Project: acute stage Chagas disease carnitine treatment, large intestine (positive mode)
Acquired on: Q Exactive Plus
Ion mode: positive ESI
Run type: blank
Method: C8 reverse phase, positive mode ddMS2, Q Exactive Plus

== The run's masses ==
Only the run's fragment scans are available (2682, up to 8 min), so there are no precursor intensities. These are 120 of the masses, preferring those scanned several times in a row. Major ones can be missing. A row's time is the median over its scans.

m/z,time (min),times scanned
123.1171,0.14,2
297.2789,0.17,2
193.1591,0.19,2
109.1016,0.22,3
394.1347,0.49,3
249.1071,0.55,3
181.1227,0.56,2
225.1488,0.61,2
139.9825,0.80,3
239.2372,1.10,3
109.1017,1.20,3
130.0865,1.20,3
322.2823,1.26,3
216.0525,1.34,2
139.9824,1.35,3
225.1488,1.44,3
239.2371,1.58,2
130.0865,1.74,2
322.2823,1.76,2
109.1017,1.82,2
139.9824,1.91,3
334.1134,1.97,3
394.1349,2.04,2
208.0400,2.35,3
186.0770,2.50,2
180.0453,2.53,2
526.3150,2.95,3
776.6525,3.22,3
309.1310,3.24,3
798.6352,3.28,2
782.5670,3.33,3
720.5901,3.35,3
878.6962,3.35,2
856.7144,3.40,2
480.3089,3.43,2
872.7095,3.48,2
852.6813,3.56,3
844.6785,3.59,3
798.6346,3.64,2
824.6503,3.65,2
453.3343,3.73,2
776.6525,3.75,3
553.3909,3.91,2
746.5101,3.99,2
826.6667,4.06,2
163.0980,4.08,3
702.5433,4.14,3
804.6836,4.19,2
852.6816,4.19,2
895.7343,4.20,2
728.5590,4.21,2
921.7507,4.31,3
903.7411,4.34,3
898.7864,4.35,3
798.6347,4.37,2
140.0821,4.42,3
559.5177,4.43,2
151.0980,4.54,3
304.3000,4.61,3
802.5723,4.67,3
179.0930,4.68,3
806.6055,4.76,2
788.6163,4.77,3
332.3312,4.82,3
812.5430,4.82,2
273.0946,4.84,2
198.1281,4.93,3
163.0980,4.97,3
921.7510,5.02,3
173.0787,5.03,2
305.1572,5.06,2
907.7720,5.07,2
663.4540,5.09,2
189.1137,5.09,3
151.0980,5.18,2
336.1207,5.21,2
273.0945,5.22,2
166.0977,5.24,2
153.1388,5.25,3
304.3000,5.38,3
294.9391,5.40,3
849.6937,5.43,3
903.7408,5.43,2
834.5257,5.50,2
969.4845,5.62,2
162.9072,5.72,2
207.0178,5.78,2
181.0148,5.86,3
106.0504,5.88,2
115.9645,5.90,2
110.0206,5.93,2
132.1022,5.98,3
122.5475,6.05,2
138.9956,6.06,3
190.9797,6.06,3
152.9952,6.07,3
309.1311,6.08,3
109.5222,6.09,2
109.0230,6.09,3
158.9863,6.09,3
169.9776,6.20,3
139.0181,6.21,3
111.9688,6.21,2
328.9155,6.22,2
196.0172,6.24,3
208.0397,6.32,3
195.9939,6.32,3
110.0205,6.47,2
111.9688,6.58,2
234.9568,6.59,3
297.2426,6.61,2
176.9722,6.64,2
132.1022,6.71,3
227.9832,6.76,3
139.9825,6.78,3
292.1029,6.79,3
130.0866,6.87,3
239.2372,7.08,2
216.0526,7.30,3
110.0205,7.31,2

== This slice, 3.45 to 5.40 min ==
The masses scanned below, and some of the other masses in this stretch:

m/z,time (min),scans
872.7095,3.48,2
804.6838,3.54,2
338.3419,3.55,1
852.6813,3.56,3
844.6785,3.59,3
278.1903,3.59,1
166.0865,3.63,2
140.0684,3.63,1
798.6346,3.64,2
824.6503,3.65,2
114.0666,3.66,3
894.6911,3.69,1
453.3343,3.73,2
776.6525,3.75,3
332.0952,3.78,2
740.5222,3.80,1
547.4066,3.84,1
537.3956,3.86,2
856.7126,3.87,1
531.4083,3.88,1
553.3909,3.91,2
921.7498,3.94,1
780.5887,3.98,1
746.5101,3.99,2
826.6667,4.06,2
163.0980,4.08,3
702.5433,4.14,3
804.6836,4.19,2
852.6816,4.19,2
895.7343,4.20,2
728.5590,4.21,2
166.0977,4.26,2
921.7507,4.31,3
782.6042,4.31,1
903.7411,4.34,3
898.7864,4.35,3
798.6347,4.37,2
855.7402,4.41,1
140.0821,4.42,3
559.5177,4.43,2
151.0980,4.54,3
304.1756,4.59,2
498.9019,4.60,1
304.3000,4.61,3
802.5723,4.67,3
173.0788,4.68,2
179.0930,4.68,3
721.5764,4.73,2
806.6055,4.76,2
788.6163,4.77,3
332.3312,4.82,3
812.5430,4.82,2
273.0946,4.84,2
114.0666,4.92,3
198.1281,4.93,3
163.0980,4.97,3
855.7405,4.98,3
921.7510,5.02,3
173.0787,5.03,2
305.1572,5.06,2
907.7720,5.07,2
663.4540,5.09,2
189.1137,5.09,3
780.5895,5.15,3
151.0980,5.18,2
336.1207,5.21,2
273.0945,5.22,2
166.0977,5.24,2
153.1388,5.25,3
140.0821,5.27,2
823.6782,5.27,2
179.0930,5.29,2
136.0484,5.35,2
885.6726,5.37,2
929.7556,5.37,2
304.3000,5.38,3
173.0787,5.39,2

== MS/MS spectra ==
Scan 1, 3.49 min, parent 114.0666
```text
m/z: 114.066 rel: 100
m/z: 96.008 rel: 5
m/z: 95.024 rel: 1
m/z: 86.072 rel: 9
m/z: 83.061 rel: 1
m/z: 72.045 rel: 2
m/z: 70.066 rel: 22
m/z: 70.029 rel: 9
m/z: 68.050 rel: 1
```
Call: Ion C4H8N3O+, likely [M+H]+ of C4H7N3O; structure open.

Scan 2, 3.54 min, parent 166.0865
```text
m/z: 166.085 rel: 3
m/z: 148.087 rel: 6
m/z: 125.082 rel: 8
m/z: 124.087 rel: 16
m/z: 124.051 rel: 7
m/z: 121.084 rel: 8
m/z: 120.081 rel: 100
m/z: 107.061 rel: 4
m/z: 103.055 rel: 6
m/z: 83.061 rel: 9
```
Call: Likely Phenylalanine, NC(Cc1ccccc1)C(=O)O (C9H11NO2, [M+H]+). Likely class: Carboxylic acids and derivatives.
Annotated peaks: 166.085 C9H12NO2+ precursor; 120.081 C8H10N+ phenylalanine immonium; 103.055 C8H7+ loss of CH5NO2
Possible structures for C9H11NO2 [M+H]+ (probability): 88% Phenylalanine, NC(Cc1ccccc1)C(=O)O; 12% not listed

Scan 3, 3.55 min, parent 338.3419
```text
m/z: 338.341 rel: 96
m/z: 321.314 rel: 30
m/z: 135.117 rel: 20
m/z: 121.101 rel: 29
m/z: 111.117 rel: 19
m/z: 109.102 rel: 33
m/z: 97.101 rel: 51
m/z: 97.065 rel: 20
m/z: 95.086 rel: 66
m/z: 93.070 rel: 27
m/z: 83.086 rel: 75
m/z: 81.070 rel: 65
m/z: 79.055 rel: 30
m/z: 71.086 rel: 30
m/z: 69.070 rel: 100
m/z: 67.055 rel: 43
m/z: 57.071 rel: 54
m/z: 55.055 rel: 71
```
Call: The ion is C22H44NO+.
Annotated peaks: 338.341 C22H44NO+ precursor; 135.117 C10H15+; 121.101 C9H13+; 111.117 C8H15+; 109.102 C8H13+; 97.101 C7H13+; 97.065 C6H9O+; 95.086 C7H11+; 93.070 C7H9+; 83.086 C6H11+; 81.070 C6H9+; 79.055 C6H7+; 71.086 C5H11+; 69.070 C5H9+; 67.055 C5H7+; 57.071 C4H9+; 55.055 C4H7+

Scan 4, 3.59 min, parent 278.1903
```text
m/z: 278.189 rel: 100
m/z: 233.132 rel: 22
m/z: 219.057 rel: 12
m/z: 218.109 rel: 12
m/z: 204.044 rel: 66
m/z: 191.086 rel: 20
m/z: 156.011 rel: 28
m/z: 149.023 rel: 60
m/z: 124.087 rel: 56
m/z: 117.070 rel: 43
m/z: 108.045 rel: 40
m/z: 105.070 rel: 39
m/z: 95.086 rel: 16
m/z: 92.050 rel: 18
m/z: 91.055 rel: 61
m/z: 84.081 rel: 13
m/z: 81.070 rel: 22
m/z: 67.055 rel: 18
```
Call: The ion is C20H24N+.
Annotated peaks: 278.189 C20H24N+ precursor; 233.132 C18H17+ loss of C2H7N; 218.109 C17H14+•; 191.086 C15H11+ loss of C5H13N; 117.070 C9H9+; 105.070 C8H9+; 95.086 C7H11+; 92.050 C6H6N+; 91.055 C7H7+; 84.081 C5H10N+; 81.070 C6H9+; 67.055 C5H7+

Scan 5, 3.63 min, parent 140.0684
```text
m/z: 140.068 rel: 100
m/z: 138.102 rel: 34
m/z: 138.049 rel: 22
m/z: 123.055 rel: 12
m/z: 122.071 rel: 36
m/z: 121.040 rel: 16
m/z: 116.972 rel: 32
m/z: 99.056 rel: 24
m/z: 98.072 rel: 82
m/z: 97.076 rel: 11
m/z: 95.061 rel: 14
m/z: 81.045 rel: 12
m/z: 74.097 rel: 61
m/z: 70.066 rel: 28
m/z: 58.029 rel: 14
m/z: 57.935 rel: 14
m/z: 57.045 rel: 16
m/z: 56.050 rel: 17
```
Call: The ion is C5H11NNaO2+. This ion alone may not settle the call.

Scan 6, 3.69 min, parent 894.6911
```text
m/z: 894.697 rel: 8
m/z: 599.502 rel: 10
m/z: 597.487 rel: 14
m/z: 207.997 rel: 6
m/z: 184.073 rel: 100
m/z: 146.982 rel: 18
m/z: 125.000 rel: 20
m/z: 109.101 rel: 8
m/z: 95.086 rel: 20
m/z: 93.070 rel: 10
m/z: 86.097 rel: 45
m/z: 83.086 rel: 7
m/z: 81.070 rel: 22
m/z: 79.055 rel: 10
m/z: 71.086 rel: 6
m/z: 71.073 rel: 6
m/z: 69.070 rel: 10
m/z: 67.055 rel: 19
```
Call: Ion formula probably C50H98NNaO8P+. This ion alone may not settle the call.
Annotated peaks: 894.697 C50H98NNaO8P+ precursor; 599.502 C37H68NaO4+; 146.982 C2H5NaO4P+; 109.101 C8H13+; 95.086 C7H11+; 93.070 C7H9+; 86.097 C5H12N+; 83.086 C6H11+; 81.070 C6H9+; 79.055 C6H7+; 71.086 C5H11+; 69.070 C5H9+; 67.055 C5H7+

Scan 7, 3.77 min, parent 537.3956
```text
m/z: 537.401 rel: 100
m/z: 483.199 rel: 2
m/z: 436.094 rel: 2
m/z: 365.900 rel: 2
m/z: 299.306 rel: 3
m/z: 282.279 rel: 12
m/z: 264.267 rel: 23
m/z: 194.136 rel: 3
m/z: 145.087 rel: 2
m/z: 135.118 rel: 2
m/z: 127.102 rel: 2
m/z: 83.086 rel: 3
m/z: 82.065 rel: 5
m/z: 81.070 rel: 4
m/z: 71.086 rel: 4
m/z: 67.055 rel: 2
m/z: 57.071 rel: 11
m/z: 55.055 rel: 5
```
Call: Low-mass fragments fit 145.087 C7H13O3+, 83.086 C6H11+, 82.065 C5H8N+, 81.070 C6H9+, 71.086 C5H11+, 67.055 C5H7+, 55.055 C4H7+. No formula scored well. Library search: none.

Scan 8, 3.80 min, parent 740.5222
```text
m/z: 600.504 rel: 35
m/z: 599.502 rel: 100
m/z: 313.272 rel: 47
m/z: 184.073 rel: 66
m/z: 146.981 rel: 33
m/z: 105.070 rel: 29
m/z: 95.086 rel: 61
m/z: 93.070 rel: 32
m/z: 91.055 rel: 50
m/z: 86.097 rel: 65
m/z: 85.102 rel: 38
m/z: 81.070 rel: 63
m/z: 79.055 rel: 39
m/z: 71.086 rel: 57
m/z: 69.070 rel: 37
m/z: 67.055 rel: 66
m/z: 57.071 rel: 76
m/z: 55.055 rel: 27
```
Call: The ion is C41H75NO8P+. Likely class: Glycerophospholipids.
Annotated peaks: 184.073 C5H15NO4P+; 105.070 C8H9+; 95.086 C7H11+; 93.070 C7H9+; 91.055 C7H7+; 86.097 C5H12N+; 85.102 C6H13+; 81.070 C6H9+; 79.055 C6H7+; 71.086 C5H11+; 69.070 C5H9+; 67.055 C5H7+; 57.071 C4H9+; 55.055 C4H7+

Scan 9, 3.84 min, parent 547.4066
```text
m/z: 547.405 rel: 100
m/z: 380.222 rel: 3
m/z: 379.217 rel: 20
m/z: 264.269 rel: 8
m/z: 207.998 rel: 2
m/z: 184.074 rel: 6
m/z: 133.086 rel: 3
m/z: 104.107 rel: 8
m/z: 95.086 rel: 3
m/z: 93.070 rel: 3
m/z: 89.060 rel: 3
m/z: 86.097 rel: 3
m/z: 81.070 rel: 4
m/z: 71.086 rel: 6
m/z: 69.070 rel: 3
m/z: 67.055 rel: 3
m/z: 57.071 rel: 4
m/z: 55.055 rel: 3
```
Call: Low-mass fragments fit 133.086 C6H13O3+, 104.107 C5H14NO+, 95.086 C7H11+, 93.070 C7H9+, 89.060 C4H9O2+, 86.097 C5H12N+, 81.070 C6H9+, 71.086 C5H11+, 69.070 C5H9+, 67.055 C5H7+. No formula scored well. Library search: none.

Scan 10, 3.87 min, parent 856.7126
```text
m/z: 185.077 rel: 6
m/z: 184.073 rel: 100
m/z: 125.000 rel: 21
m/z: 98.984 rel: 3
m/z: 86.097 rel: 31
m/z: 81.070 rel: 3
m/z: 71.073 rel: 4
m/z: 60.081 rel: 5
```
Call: ether phosphatidylcholine; PC O-42:2; C50H98NO7P; [M+H]+.
Annotated peaks: 184.073 C5H15NO4P+; 125.000 C2H6O4P+; 86.097 C5H12N+; 60.081 C3H10N+

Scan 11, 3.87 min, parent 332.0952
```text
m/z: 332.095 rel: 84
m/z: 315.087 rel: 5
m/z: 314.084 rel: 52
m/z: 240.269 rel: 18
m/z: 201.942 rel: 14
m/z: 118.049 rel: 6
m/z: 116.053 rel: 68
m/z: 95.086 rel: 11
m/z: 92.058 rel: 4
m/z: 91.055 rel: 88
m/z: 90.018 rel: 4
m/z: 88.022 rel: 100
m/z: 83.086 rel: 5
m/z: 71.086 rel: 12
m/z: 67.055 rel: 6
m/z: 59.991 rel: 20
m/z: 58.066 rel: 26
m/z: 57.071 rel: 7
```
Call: Ion C11H19NNaO9+, likely [M+Na]+ of C11H19NO9; structure open.

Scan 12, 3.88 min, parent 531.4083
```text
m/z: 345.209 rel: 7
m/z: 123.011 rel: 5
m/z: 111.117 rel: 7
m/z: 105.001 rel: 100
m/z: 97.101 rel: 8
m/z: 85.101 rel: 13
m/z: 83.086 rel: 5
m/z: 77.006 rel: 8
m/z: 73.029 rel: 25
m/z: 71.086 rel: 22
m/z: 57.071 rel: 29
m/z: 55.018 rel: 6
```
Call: Likely CCCCCCCCCCCCOC(=O)CCSCCC(=O)OCCCCCCC(O)CCCCC or a close isomer (C30H58O5S, [M+H]+). Likely class: Carboxylic acids and derivatives.
Annotated peaks: 123.011 C3H7O3S+; 111.117 C8H15+; 105.001 C3H5O2S+; 97.101 C7H13+; 85.101 C6H13+; 83.086 C6H11+; 77.006 C2H5OS+; 73.029 C3H5O2+; 71.086 C5H11+; 57.071 C4H9+; 55.018 C3H3O+

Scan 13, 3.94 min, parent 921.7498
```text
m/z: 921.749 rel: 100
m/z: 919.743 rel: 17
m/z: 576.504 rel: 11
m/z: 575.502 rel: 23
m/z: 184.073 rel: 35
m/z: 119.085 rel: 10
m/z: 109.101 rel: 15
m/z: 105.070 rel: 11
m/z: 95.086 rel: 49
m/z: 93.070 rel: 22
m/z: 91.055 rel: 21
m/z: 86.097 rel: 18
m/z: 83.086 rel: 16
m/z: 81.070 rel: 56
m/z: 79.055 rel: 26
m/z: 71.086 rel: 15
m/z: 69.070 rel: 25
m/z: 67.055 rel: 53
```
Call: Low-mass fragments fit 109.101 C8H13+, 105.070 C8H9+, 95.086 C7H11+, 93.070 C7H9+, 91.055 C7H7+, 86.097 C5H12N+, 83.086 C6H11+, 81.070 C6H9+, 79.055 C6H7+, 71.086 C5H11+, 69.070 C5H9+, 67.055 C5H7+. No formula scored well. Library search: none.

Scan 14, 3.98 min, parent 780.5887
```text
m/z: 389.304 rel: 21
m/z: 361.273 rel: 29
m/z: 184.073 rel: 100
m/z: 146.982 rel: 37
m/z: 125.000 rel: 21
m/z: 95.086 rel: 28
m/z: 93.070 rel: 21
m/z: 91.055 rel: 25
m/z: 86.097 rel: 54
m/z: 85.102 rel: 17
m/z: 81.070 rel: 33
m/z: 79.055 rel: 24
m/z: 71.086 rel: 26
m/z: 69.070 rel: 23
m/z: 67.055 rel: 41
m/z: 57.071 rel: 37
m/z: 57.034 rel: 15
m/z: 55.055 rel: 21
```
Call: Low-mass fragments fit 95.086 C7H11+, 93.070 C7H9+, 91.055 C7H7+, 86.097 C5H12N+, 85.102 C6H13+, 81.070 C6H9+, 79.055 C6H7+, 71.086 C5H11+, 69.070 C5H9+, 67.055 C5H7+. No formula scored well. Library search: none.

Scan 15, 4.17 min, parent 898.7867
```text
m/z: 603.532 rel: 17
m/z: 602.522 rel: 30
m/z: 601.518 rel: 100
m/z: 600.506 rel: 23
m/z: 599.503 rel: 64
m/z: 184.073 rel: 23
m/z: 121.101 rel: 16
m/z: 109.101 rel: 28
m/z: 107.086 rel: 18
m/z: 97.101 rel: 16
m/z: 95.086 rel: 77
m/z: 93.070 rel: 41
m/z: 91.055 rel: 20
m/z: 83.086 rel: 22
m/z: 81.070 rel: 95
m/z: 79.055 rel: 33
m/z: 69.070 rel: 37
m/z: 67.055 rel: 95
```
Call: The ion is C57H104NO6+. Likely class: Glycerolipids.
Annotated peaks: 121.101 C9H13+; 109.101 C8H13+; 107.086 C8H11+; 97.101 C7H13+; 95.086 C7H11+; 93.070 C7H9+; 91.055 C7H7+; 83.086 C6H11+; 81.070 C6H9+; 79.055 C6H7+; 69.070 C5H9+; 67.055 C5H7+

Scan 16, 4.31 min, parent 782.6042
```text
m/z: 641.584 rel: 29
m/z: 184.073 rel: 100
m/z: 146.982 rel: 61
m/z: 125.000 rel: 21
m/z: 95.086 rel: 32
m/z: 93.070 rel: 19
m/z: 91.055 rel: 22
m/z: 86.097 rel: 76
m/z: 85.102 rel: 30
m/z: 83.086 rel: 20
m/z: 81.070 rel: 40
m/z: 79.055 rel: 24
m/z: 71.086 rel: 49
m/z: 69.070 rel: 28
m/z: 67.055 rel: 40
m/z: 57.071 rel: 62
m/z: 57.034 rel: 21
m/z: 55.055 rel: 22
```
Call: Low-mass fragments fit 95.086 C7H11+, 93.070 C7H9+, 91.055 C7H7+, 86.097 C5H12N+, 85.102 C6H13+, 83.086 C6H11+, 81.070 C6H9+, 79.055 C6H7+, 71.086 C5H11+, 69.070 C5H9+, 67.055 C5H7+. No formula scored well. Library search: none.

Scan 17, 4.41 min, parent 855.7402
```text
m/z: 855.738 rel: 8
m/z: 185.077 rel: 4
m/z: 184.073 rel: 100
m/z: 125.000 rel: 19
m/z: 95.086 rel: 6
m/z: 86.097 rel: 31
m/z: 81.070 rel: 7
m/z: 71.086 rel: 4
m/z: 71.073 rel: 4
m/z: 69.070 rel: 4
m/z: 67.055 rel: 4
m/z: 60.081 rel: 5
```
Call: Low-mass fragments fit 95.086 C7H11+, 86.097 C5H12N+, 81.070 C6H9+, 60.081 C3H10N+. No formula scored well. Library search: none.

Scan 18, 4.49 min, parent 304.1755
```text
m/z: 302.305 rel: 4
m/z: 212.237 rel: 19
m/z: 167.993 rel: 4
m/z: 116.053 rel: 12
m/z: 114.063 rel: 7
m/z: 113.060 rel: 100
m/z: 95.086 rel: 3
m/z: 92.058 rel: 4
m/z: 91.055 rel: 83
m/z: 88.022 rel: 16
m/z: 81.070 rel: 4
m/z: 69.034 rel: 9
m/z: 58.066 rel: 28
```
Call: Ion formula probably C14H26NO6+. This spectrum alone may not be enough to confirm it.
Annotated peaks: 113.060 C6H9O2+; 91.055 C7H7+; 81.070 C6H9+; 69.034 C4H5O+

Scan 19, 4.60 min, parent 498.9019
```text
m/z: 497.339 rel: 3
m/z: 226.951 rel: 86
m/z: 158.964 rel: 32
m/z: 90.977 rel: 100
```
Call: Likely salt cluster ion.

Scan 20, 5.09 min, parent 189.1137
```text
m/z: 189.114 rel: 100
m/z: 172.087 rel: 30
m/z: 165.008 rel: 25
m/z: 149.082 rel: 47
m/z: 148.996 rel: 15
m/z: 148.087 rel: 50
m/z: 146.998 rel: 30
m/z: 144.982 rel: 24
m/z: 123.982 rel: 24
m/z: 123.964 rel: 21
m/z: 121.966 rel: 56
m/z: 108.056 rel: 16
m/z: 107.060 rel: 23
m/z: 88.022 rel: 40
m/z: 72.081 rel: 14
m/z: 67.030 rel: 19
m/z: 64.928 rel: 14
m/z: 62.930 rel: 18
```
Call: Ion formula probably C10H13N4+. A better scan would help confirm this.

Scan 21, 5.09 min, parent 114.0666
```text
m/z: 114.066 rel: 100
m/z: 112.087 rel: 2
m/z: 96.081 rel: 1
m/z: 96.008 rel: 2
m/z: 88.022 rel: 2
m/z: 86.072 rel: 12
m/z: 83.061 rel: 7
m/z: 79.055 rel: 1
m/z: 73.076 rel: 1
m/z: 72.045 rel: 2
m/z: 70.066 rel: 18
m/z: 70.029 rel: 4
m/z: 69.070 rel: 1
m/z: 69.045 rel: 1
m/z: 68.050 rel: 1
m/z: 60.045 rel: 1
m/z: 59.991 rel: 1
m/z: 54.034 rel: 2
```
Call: The ion is C4H8N3O+.

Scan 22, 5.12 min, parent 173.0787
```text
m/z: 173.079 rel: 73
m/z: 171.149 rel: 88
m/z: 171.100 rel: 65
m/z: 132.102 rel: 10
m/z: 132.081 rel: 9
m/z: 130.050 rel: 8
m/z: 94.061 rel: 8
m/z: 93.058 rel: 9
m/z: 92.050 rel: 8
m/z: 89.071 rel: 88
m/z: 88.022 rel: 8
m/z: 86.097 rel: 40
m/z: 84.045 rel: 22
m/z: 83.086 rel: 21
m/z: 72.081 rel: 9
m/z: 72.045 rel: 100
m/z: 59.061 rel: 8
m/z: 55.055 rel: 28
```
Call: Low-mass fragments fit 130.050 C5H8NO3+, 92.050 C6H6N+. No formula scored well. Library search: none.

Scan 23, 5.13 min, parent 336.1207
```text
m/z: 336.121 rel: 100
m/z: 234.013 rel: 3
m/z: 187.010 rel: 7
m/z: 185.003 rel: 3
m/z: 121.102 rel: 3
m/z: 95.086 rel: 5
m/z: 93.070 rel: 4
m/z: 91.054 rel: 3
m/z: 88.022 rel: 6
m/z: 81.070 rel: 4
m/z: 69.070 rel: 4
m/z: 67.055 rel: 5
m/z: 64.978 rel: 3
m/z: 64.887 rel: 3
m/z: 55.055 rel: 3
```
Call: Ion formula probably C18H19NNaO4+. This ion alone may not settle the call.
Annotated peaks: 336.121 C18H19NNaO4+ precursor; 121.102 C9H13+; 95.086 C7H11+; 93.070 C7H9+; 91.054 C7H7+; 81.070 C6H9+; 69.070 C5H9+; 67.055 C5H7+; 55.055 C4H7+

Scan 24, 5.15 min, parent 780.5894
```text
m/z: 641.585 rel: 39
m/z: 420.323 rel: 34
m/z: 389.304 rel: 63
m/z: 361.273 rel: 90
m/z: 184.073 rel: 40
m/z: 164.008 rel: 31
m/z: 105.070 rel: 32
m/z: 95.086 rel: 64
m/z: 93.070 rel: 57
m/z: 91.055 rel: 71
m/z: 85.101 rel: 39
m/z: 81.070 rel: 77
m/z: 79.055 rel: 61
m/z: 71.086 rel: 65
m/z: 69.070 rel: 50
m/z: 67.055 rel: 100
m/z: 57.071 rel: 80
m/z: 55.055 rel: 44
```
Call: Ion formula probably C45H83NO7P+. A better scan would help confirm this.
Annotated peaks: 184.073 C5H15NO4P+; 105.070 C8H9+; 95.086 C7H11+; 93.070 C7H9+; 91.055 C7H7+; 85.101 C6H13+; 81.070 C6H9+; 79.055 C6H7+; 71.086 C5H11+; 69.070 C5H9+; 67.055 C5H7+; 57.071 C4H9+; 55.055 C4H7+

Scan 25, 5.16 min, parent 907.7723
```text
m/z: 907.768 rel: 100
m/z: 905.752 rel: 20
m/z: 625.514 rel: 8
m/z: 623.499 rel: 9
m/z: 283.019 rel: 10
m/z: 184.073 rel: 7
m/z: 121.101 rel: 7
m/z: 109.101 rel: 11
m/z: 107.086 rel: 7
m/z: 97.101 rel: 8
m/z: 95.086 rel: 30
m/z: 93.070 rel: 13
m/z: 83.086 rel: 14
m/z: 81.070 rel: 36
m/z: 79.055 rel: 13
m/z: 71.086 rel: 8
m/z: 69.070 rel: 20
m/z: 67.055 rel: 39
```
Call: Low-mass fragments fit 121.101 C9H13+, 109.101 C8H13+, 107.086 C8H11+, 97.101 C7H13+, 95.086 C7H11+, 93.070 C7H9+, 83.086 C6H11+, 81.070 C6H9+, 79.055 C6H7+, 71.086 C5H11+, 69.070 C5H9+, 67.055 C5H7+. No formula scored well. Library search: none.

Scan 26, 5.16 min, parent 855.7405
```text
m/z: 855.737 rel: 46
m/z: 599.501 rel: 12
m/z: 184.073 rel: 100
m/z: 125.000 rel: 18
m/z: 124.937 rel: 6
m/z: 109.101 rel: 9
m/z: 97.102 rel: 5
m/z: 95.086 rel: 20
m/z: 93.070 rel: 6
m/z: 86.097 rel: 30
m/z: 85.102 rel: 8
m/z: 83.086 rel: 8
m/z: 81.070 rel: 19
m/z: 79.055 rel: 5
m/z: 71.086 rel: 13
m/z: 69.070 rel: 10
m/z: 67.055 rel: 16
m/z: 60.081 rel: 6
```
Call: Low-mass fragments fit 109.101 C8H13+, 95.086 C7H11+, 93.070 C7H9+, 86.097 C5H12N+, 85.102 C6H13+, 83.086 C6H11+, 81.070 C6H9+, 79.055 C6H7+, 71.086 C5H11+, 69.070 C5H9+, 67.055 C5H7+. No formula scored well. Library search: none.

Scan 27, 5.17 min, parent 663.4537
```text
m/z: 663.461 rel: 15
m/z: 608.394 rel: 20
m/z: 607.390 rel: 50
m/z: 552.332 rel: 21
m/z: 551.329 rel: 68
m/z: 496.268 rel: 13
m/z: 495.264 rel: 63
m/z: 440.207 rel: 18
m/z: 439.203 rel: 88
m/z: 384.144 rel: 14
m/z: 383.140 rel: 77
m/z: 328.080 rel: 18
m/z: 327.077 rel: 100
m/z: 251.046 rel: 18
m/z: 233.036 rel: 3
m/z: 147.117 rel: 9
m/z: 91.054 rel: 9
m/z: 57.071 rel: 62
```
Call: Low-mass fragments fit 147.117 C11H15+, 91.054 C7H7+. No formula scored well. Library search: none.

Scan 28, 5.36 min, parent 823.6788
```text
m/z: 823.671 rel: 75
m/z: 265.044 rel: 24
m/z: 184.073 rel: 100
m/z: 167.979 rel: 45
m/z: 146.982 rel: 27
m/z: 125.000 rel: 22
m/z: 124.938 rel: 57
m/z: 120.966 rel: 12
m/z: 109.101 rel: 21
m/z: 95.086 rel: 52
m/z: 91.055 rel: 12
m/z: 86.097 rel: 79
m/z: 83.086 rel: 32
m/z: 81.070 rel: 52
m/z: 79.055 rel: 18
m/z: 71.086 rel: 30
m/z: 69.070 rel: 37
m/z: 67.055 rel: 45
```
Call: Low-mass fragments fit 109.101 C8H13+, 95.086 C7H11+, 91.055 C7H7+, 86.097 C5H12N+, 83.086 C6H11+, 81.070 C6H9+, 79.055 C6H7+, 71.086 C5H11+, 69.070 C5H9+, 67.055 C5H7+. No formula scored well. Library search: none.

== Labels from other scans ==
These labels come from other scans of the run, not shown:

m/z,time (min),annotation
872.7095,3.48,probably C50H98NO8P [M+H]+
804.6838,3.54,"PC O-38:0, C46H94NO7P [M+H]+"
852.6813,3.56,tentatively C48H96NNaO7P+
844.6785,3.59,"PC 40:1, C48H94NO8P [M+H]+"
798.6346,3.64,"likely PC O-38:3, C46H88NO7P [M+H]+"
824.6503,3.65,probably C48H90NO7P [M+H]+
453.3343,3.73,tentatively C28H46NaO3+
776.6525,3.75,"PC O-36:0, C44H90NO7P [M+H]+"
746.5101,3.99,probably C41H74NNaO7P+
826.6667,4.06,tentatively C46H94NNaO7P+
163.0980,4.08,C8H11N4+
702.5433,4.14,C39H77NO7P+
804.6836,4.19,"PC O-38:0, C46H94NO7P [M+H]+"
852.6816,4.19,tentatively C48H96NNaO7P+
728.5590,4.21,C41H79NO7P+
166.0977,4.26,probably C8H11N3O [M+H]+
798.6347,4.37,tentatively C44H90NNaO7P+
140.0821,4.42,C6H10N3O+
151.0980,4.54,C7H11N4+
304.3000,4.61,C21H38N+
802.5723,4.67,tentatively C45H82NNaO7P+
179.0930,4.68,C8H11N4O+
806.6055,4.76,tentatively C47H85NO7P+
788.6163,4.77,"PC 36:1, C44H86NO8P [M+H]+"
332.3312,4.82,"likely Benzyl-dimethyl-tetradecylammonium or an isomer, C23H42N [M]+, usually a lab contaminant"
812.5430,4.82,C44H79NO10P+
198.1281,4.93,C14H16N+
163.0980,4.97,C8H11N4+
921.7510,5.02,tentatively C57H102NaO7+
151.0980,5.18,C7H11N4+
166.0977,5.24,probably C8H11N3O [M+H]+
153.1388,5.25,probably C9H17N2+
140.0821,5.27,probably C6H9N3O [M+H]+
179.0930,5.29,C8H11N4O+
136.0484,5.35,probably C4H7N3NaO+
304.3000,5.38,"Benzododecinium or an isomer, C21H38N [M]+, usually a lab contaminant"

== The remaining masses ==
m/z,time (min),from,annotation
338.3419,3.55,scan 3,C22H44NO+
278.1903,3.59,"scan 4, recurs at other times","C20H24N+ (perhaps background, or a peak's tail)"
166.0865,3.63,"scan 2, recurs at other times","likely Phenylalanine, C9H11NO2 [M+H]+ (perhaps background, or a peak's tail)"
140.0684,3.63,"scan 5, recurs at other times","probably C5H11NNaO2+ (perhaps background, or a peak's tail)"
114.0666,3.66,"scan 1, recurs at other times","probably C4H7N3O [M+H]+ (perhaps background, or a peak's tail)"
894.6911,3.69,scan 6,tentatively C50H98NNaO8P+
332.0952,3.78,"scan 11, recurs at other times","probably C11H19NO9 [M+Na]+ (perhaps background, or a peak's tail)"
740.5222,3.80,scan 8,C41H75NO8P+
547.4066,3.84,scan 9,unlabelled
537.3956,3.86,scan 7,unlabelled
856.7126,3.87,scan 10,"PC O-42:2, C50H98NO7P [M+H]+"
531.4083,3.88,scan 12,"likely CCCCCCCCCCCCOC(=O)CCSCCC(=O)OCCCCCCC(O)CCCCC or an isomer, C30H58O5S [M+H]+, usually a lab contaminant"
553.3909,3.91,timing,"probably [M+Na]+ of the molecule that gives 531.4083 (likely CCCCCCCCCCCCOC(=O)CCSCCC(=O)OCCCCCCC(O)CCCCC or an isomer), usually a lab contaminant"
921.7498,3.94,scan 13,unlabelled
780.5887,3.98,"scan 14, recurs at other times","unlabelled (perhaps background, or a peak's tail)"
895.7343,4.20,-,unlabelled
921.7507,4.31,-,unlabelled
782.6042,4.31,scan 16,unlabelled
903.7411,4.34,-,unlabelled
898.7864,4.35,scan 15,C57H104NO6+
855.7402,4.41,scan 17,unlabelled
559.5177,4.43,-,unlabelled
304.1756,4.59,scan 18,tentatively C14H26NO6+
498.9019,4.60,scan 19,probably a salt cluster ion
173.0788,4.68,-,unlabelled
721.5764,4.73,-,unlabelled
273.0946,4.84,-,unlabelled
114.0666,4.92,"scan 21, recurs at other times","probably C4H8N3O+ (perhaps background, or a peak's tail)"
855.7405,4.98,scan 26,unlabelled
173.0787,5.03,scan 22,unlabelled
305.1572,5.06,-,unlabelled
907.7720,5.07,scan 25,unlabelled
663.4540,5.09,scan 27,unlabelled
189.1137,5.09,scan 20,tentatively C10H13N4+
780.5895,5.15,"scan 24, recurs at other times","tentatively C45H83NO7P+ (perhaps background, or a peak's tail)"
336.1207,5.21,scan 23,tentatively C18H19NNaO4+
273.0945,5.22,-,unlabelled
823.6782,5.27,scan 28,unlabelled
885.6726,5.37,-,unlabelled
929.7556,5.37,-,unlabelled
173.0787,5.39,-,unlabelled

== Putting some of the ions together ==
- At 3.88 min, 2 masses probably come from one molecule, likely CCCCCCCCCCCCOC(=O)CCSCCC(=O)OCCCCCCC(O)CCCCC or an isomer (C30H58O5S), usually a lab contaminant: 531.4083 [M+H]+ and 553.3909 [M+Na]+.